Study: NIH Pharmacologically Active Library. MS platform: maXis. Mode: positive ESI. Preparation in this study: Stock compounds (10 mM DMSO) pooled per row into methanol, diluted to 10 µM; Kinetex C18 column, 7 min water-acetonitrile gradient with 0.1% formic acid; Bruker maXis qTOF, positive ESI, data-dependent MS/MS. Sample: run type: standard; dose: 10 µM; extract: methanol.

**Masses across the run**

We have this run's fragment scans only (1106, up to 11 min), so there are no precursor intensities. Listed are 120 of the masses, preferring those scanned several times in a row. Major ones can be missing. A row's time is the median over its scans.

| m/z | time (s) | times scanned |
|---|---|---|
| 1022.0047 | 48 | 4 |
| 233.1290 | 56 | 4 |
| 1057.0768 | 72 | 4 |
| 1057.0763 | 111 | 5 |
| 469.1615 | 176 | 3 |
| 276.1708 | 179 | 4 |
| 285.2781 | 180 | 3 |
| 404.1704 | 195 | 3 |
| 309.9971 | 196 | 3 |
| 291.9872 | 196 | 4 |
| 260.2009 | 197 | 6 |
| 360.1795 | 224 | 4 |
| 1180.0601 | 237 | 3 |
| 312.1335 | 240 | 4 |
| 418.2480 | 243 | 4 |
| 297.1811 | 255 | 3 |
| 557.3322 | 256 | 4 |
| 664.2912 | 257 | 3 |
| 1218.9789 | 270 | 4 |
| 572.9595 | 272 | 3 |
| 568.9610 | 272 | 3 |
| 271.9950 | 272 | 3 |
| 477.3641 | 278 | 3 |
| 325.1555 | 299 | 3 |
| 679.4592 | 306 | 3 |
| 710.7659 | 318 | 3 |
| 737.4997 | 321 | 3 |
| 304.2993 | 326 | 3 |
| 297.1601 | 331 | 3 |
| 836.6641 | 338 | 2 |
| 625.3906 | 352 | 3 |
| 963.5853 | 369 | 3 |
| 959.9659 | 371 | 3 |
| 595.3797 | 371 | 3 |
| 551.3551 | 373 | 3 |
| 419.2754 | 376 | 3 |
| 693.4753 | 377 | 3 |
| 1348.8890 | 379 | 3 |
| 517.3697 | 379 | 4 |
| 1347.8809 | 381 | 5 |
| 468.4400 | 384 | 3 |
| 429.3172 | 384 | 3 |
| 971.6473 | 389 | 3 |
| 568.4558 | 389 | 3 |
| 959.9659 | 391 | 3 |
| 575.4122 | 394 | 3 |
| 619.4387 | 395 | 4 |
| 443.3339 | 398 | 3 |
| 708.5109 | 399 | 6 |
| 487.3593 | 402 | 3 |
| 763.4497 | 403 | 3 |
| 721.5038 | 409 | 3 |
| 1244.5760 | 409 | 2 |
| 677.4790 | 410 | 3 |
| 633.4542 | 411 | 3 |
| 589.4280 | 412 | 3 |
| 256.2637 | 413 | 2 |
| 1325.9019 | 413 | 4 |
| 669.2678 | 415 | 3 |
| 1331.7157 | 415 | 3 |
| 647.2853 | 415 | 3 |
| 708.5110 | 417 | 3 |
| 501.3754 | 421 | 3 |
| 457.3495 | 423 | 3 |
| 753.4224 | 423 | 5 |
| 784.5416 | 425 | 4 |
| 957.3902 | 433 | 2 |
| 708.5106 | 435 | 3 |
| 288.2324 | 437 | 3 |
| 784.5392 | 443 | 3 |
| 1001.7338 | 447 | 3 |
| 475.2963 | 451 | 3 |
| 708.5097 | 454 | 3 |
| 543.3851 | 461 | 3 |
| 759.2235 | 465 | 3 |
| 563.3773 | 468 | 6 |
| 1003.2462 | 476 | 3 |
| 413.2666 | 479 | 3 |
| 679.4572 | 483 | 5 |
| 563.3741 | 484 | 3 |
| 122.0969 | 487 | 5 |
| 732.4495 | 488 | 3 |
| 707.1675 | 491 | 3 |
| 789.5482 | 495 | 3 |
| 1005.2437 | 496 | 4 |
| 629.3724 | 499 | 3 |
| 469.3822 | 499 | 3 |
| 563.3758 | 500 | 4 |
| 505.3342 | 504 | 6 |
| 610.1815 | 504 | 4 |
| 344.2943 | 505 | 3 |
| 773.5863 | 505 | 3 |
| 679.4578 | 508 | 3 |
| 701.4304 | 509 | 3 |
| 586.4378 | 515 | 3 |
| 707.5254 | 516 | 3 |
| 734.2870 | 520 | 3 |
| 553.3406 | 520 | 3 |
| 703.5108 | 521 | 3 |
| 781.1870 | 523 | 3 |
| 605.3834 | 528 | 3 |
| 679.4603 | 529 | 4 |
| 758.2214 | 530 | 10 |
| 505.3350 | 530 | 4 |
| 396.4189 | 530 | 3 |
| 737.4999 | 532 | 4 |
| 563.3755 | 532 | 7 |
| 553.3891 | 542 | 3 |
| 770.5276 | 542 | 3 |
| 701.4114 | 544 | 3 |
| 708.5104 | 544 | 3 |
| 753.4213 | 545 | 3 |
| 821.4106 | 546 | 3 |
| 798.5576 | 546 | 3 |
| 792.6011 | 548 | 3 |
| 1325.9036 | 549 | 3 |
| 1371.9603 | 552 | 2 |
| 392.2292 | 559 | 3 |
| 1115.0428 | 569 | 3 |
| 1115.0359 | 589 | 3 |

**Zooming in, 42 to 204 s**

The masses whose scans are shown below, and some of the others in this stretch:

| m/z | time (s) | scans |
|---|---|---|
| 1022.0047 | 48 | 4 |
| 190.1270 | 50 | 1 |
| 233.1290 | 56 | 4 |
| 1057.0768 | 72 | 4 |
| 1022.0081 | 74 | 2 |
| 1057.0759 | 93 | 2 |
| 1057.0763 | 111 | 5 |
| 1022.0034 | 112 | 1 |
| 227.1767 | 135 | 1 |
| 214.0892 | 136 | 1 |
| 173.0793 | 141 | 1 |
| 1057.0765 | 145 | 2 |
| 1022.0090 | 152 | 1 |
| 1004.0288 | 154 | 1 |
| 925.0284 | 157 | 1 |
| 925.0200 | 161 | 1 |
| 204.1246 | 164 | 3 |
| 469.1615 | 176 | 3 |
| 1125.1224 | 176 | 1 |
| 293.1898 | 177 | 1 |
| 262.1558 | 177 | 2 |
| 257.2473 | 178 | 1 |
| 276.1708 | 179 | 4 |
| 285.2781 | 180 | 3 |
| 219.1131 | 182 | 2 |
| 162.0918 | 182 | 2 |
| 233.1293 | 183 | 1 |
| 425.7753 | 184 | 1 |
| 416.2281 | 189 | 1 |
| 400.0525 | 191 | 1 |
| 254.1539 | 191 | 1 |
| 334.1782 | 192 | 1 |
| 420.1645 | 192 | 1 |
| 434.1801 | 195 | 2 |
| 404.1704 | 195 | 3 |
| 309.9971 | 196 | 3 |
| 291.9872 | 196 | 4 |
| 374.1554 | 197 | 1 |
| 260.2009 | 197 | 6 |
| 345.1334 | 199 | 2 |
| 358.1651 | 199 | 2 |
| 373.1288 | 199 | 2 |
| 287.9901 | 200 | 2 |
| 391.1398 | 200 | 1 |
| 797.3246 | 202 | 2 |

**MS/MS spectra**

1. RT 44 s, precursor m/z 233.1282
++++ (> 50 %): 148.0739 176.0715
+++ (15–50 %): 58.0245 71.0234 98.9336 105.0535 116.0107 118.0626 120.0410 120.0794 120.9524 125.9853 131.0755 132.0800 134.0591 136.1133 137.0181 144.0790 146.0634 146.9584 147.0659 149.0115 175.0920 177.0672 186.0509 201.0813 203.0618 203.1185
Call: Best ion formula, uncertain: C13H17N2O2+. Much of the strong signal is not assigned to this ion.

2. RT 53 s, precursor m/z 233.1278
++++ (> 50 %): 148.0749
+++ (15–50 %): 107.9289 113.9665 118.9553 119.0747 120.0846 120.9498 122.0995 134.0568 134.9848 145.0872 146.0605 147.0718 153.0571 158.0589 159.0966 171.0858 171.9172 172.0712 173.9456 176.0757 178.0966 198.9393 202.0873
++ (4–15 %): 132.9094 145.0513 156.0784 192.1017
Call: Best ion formula, uncertain: C13H17N2O2+. Much of the strong signal is not assigned to this ion.

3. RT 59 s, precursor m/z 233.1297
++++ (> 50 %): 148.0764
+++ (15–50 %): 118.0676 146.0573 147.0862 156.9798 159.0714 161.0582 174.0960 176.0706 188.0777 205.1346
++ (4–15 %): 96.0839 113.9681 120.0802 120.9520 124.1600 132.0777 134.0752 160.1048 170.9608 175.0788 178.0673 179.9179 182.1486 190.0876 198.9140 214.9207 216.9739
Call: Best ion formula, uncertain: C13H17N2O2+. Much of the strong signal is not assigned to this ion.

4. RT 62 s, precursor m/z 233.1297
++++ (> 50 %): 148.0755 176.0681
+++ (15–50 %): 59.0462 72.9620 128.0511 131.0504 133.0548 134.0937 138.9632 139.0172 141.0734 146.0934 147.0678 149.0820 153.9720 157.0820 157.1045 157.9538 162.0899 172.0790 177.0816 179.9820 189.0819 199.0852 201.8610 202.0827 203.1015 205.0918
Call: Best ion formula, uncertain: C13H17N2O2+. A better scan would help confirm this. Much of the strong signal is not assigned to this ion.

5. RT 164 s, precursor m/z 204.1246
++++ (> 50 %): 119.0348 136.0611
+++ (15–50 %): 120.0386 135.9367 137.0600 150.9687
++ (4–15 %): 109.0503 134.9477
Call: Ion formula C10H14N5+; adduct and structure open. (p = 1.00). Class: Imidazopyrimidines.
Chance of each structure for C10H13N5 [M+H]+:
- 9-Cyclopentyladenine, Nc1ncnc2c1ncn2C1CCCC1: 0.12
- none of these: 0.88
Peaks:
- 109.0503 C4H5N4+ (C6H9N lost)
- 119.0348 C5H3N4+ (C5H11N lost)
- 136.0611 C5H6N5+ (C5H8 lost)

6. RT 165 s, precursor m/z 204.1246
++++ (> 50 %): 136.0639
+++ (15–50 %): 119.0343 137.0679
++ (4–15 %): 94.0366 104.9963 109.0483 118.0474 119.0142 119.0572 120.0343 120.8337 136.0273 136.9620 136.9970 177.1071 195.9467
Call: Likely formula C10H13N5 ([M+H]+, ion C10H14N5+). Much of the strong signal is not assigned to this ion.

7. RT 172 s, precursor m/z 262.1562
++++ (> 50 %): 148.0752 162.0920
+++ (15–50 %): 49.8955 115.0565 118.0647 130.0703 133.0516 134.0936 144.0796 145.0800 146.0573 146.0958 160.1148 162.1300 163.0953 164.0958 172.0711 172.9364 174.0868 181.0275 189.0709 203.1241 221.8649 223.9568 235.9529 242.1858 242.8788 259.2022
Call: Likely formula C14H19N3O2 ([M+H]+, ion C14H20N3O2+). Much of the strong signal is not assigned to this ion.

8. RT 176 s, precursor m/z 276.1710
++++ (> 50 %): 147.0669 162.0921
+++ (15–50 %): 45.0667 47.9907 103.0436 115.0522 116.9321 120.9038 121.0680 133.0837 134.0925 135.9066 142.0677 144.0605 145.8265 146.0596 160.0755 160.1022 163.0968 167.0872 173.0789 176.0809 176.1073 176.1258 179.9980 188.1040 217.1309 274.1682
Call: [M+H]+ of C15H21N3O2; best candidate, uncertain: Physostigmine, CNC(=O)Oc1ccc2c(c1)C1(C)CCN(C)C1N2C. Much of the strong signal is not assigned to this ion.

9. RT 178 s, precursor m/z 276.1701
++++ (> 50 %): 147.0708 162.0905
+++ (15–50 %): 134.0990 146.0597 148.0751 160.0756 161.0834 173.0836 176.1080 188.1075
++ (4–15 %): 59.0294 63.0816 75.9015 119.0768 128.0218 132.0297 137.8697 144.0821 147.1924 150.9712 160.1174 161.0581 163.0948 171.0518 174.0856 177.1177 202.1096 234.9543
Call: Likely formula C15H21N3O2 ([M+H]+, ion C15H22N3O2+). (p = 0.93).
Chance of each structure for C15H21N3O2 [M+H]+:
- Physostigmine, CNC(=O)Oc1ccc2c(c1)C1(C)CCN(C)C1N2C: 0.13
- none of these: 0.87
Peaks:
- 144.0821 C10H10N+
- 146.0597 C9H8NO+
- 160.0756 C10H10NO+
- 161.0581 C10H9O2+
- 162.0905 C10H12NO+
- 176.1080 C11H14NO+
- 188.1075 C12H14NO+ (C3H8N2O lost)

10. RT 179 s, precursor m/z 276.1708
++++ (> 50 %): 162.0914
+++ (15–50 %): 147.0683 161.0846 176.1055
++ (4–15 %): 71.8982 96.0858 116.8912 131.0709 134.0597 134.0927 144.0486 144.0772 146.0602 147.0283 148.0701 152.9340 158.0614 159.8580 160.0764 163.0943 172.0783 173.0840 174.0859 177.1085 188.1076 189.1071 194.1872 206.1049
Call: Likely formula C15H21N3O2 ([M+H]+, ion C15H22N3O2+). (p = 0.97). Class: Indoles and derivatives.
Chance of each structure for C15H21N3O2 [M+H]+:
- Physostigmine, CNC(=O)Oc1ccc2c(c1)C1(C)CCN(C)C1N2C: 0.13
- none of these: 0.87
Peaks:
- 134.0597 C8H8NO+
- 134.0927 C4H12N3O2+
- 144.0772 C5H10N3O2+
- 146.0602 C9H8NO+
- 158.0614 C10H8NO+
- 160.0764 C10H10NO+
- 162.0914 C10H12NO+
- 176.1055 C11H14NO+
- 188.1076 C12H14NO+ (C3H8N2O lost)

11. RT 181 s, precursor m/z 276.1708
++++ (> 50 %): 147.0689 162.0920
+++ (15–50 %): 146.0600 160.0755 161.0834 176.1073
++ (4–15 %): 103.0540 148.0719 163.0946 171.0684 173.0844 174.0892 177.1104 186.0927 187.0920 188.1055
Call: Likely formula C15H21N3O2 ([M+H]+, ion C15H22N3O2+). (p = 0.99). Class: Indoles and derivatives.
Chance of each structure for C15H21N3O2 [M+H]+:
- Physostigmine, CNC(=O)Oc1ccc2c(c1)C1(C)CCN(C)C1N2C: 0.14
- none of these: 0.86
Peaks:
- 103.0540 C8H7+
- 146.0600 C9H8NO+
- 160.0755 C10H10NO+
- 162.0920 C10H12NO+
- 174.0892 C11H12NO+
- 176.1073 C11H14NO+
- 186.0927 C12H12NO+ (C3H10N2O lost)
- 188.1055 C12H14NO+ (C3H8N2O lost)

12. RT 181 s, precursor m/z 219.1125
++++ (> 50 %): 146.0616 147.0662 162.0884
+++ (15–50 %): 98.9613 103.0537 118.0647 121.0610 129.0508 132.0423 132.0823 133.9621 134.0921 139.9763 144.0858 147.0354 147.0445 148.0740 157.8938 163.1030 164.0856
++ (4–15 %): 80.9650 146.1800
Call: Best ion formula, uncertain: C12H15N2O2+. Much of the strong signal is not assigned to this ion.

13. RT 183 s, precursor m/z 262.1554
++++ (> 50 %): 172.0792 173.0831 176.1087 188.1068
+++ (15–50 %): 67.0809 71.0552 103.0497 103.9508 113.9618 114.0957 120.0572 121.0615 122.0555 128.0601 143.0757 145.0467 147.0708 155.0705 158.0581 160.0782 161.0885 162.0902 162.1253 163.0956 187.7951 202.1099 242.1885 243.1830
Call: Likely formula C14H19N3O2 ([M+H]+, ion C14H20N3O2+). Much of the strong signal is not assigned to this ion.

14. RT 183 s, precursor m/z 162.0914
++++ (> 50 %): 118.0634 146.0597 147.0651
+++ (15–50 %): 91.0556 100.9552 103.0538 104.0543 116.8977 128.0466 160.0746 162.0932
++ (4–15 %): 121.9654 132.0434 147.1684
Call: Likely formula C10H11NO ([M+H]+, ion C10H12NO+). (p = 0.86).
Peaks:
- 91.0556 C7H7+ (C3H5NO lost)
- 103.0538 C8H7+ (C2H5NO lost)
- 118.0634 C8H8N+ (C2H4O lost)
- 132.0434 C8H6NO+ (C2H6 lost)
- 146.0597 C9H8NO+ (CH4 lost)

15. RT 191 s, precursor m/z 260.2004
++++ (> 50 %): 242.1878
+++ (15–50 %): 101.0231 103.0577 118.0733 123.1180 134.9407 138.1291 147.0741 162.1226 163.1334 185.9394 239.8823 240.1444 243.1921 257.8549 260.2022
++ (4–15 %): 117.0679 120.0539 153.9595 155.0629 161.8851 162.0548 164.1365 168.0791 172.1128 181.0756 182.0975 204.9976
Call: [M+H]+ of C17H25NO; best candidate, uncertain: Vesamicol, OC1CCCCC1N1CCC(c2ccccc2)CC1. Much of the strong signal is not assigned to this ion.

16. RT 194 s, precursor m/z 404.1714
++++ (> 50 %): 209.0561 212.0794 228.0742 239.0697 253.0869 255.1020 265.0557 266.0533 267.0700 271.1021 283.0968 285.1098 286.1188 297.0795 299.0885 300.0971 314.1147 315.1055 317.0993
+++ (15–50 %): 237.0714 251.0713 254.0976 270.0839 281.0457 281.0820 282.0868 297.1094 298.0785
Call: Best ion formula, uncertain: C21H26NO7+. (p = 0.85).
Peaks:
- 239.0697 C15H11O3+
- 253.0869 C16H13O3+
- 254.0976 C19H12N+
- 255.1020 C16H15O3+
- 283.0968 C17H15O4+
- 285.1098 C17H17O4+
- 297.1094 C18H17O4+
- 299.0885 C17H15O5+
- 314.1147 C21H16NO2+
- 317.0993 C17H17O6+ (C4H9NO lost)

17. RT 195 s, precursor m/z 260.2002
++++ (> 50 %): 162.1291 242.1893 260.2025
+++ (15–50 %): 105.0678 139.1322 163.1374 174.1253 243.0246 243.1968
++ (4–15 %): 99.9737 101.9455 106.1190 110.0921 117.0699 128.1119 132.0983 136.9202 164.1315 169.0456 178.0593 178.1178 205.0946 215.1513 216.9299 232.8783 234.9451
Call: [M+H]+ of C17H25NO; best candidate, uncertain: Vesamicol, OC1CCCCC1N1CCC(c2ccccc2)CC1. (p = 0.58). Class: Piperidines.
Chance of each structure for C17H25NO [M+H]+:
- Vesamicol, OC1CCCCC1N1CCC(c2ccccc2)CC1: 0.58
- none of these: 0.42
Peaks:
- 105.0678 C8H9+
- 117.0699 C9H9+
- 162.1291 C11H16N+ (C6H10O lost)
- 174.1253 C12H16N+ (C5H10O lost)
- 242.1893 C17H24N+ (H2O lost)
- 260.2025 C17H26NO+ precursor

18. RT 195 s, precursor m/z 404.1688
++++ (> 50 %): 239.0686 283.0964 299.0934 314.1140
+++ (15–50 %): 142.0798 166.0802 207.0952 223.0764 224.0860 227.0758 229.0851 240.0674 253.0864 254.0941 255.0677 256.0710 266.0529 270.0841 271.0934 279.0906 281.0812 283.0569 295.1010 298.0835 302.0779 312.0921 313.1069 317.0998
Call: Best ion formula, uncertain: C21H26NO7+. (p = 0.83).
Chance of each structure for C21H25NO7 [M+H]+:
- Oxostephamiersine, COc1ccc2c(c1OC)C13CC(=O)C(OC)C4(OC)OC2CC14N(C)C(=O)C3: 0.15
- none of these: 0.85
Peaks:
- 223.0764 C15H11O2+
- 229.0851 C14H13O3+
- 239.0686 C15H11O3+
- 240.0674 C14H10NO3+
- 253.0864 C16H13O3+
- 254.0941 C19H12N+
- 271.0934 C16H15O4+
- 283.0964 C17H15O4+
- 313.1069 C18H17O5+ (C3H9NO2 lost)
- 317.0998 C17H17O6+ (C4H9NO lost)

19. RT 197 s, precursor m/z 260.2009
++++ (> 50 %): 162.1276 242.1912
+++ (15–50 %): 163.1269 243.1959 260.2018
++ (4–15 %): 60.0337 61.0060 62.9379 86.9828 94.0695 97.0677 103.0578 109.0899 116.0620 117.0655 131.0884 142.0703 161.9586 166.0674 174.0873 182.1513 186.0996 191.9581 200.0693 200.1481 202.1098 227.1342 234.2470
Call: [M+H]+ of C17H25NO; best candidate, uncertain: Vesamicol, OC1CCCCC1N1CCC(c2ccccc2)CC1. (p = 0.58).
Chance of each structure for C17H25NO [M+H]+:
- Vesamicol, OC1CCCCC1N1CCC(c2ccccc2)CC1: 0.58
- none of these: 0.42
Peaks:
- 162.1276 C11H16N+ (C6H10O lost)
- 182.1513 C11H20NO+ (C6H6 lost)
- 242.1912 C17H24N+ (H2O lost)
- 260.2018 C17H26NO+ precursor

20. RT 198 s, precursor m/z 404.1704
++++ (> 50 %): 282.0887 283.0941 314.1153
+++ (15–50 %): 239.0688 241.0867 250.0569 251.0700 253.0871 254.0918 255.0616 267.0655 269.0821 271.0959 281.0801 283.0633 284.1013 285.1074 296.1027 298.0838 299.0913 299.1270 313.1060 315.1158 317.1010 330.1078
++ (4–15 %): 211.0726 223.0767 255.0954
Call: Best ion formula, uncertain: C21H26NO7+. (p = 0.86).
Peaks:
- 211.0726 C14H11O2+
- 223.0767 C15H11O2+
- 239.0688 C15H11O3+
- 241.0867 C15H13O3+
- 253.0871 C16H13O3+
- 255.0616 C15H11O4+
- 269.0821 C16H13O4+
- 271.0959 C16H15O4+
- 283.0941 C17H15O4+
- 299.0913 C17H15O5+
- 299.1270 C18H19O4+
- 313.1060 C18H17O5+ (C3H9NO2 lost)
- 314.1153 C21H16NO2+
- 317.1010 C17H17O6+ (C4H9NO lost)

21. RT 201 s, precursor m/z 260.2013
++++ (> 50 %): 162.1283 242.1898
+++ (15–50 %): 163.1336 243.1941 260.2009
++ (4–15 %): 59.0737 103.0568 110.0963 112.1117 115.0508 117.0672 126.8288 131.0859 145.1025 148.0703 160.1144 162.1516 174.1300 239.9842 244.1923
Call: [M+H]+ of C17H25NO: Vesamicol, OC1CCCCC1N1CCC(c2ccccc2)CC1. (p = 0.95). Class: Piperidines.
Chance of each structure for C17H25NO [M+H]+:
- Vesamicol, OC1CCCCC1N1CCC(c2ccccc2)CC1: 0.95
- none of these: 0.05
Peaks:
- 110.0963 C7H12N+
- 112.1117 C7H14N+
- 131.0859 C10H11+
- 145.1025 C11H13+
- 162.1283 C11H16N+ (C6H10O lost)
- 242.1898 C17H24N+ (H2O lost)
- 260.2009 C17H26NO+ precursor

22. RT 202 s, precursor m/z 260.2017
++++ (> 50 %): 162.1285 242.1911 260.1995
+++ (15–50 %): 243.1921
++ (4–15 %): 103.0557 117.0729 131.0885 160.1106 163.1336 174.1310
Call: [M+H]+ of C17H25NO: Vesamicol, OC1CCCCC1N1CCC(c2ccccc2)CC1. (p = 0.97). Class: Piperidines.
Chance of each structure for C17H25NO [M+H]+:
- Vesamicol, OC1CCCCC1N1CCC(c2ccccc2)CC1: 0.97
- none of these: 0.03
Peaks:
- 103.0557 C8H7+
- 160.1106 C11H14N+
- 162.1285 C11H16N+ (C6H10O lost)
- 242.1911 C17H24N+ (H2O lost)
- 260.1995 C17H26NO+ precursor

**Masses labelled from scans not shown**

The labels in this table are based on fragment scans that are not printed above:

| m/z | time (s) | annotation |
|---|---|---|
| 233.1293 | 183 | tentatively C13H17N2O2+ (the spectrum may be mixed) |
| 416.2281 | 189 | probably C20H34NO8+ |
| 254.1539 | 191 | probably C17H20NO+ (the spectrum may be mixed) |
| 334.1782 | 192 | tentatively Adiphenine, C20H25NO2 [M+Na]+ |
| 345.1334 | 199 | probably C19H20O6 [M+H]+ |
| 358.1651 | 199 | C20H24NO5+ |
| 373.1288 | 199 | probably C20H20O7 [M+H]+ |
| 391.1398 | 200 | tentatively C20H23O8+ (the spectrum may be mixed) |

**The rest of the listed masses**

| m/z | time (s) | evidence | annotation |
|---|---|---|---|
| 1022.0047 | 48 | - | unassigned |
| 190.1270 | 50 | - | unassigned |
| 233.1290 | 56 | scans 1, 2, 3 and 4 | tentatively C13H17N2O2+ (the spectrum may be mixed) |
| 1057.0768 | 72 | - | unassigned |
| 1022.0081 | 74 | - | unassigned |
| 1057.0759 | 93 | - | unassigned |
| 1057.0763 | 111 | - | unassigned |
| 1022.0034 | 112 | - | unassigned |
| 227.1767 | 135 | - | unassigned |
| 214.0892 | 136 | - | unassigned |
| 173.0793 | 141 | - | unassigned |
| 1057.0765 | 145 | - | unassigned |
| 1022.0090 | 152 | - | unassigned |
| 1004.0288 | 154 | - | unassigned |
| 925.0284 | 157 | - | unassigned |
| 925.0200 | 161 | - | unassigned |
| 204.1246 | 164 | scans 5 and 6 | probably C10H13N5 [M+H]+ (the spectrum may be mixed) |
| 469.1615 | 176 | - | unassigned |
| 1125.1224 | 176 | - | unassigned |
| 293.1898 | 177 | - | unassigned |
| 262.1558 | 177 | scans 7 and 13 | probably C14H19N3O2 [M+H]+ (the spectrum may be mixed) |
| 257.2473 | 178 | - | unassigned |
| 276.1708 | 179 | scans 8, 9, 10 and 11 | tentatively Physostigmine, C15H21N3O2 [M+H]+ (the spectrum may be mixed) |
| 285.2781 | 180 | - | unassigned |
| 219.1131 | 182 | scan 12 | tentatively C12H15N2O2+ (the spectrum may be mixed) |
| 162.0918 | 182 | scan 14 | probably C10H11NO [M+H]+ |
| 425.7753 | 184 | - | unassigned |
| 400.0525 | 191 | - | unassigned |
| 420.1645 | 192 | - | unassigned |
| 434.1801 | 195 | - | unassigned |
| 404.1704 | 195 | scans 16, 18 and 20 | tentatively C21H26NO7+ |
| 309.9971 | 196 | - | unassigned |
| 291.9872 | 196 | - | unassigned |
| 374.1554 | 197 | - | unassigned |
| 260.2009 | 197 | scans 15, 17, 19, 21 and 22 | Vesamicol, C17H25NO [M+H]+ |
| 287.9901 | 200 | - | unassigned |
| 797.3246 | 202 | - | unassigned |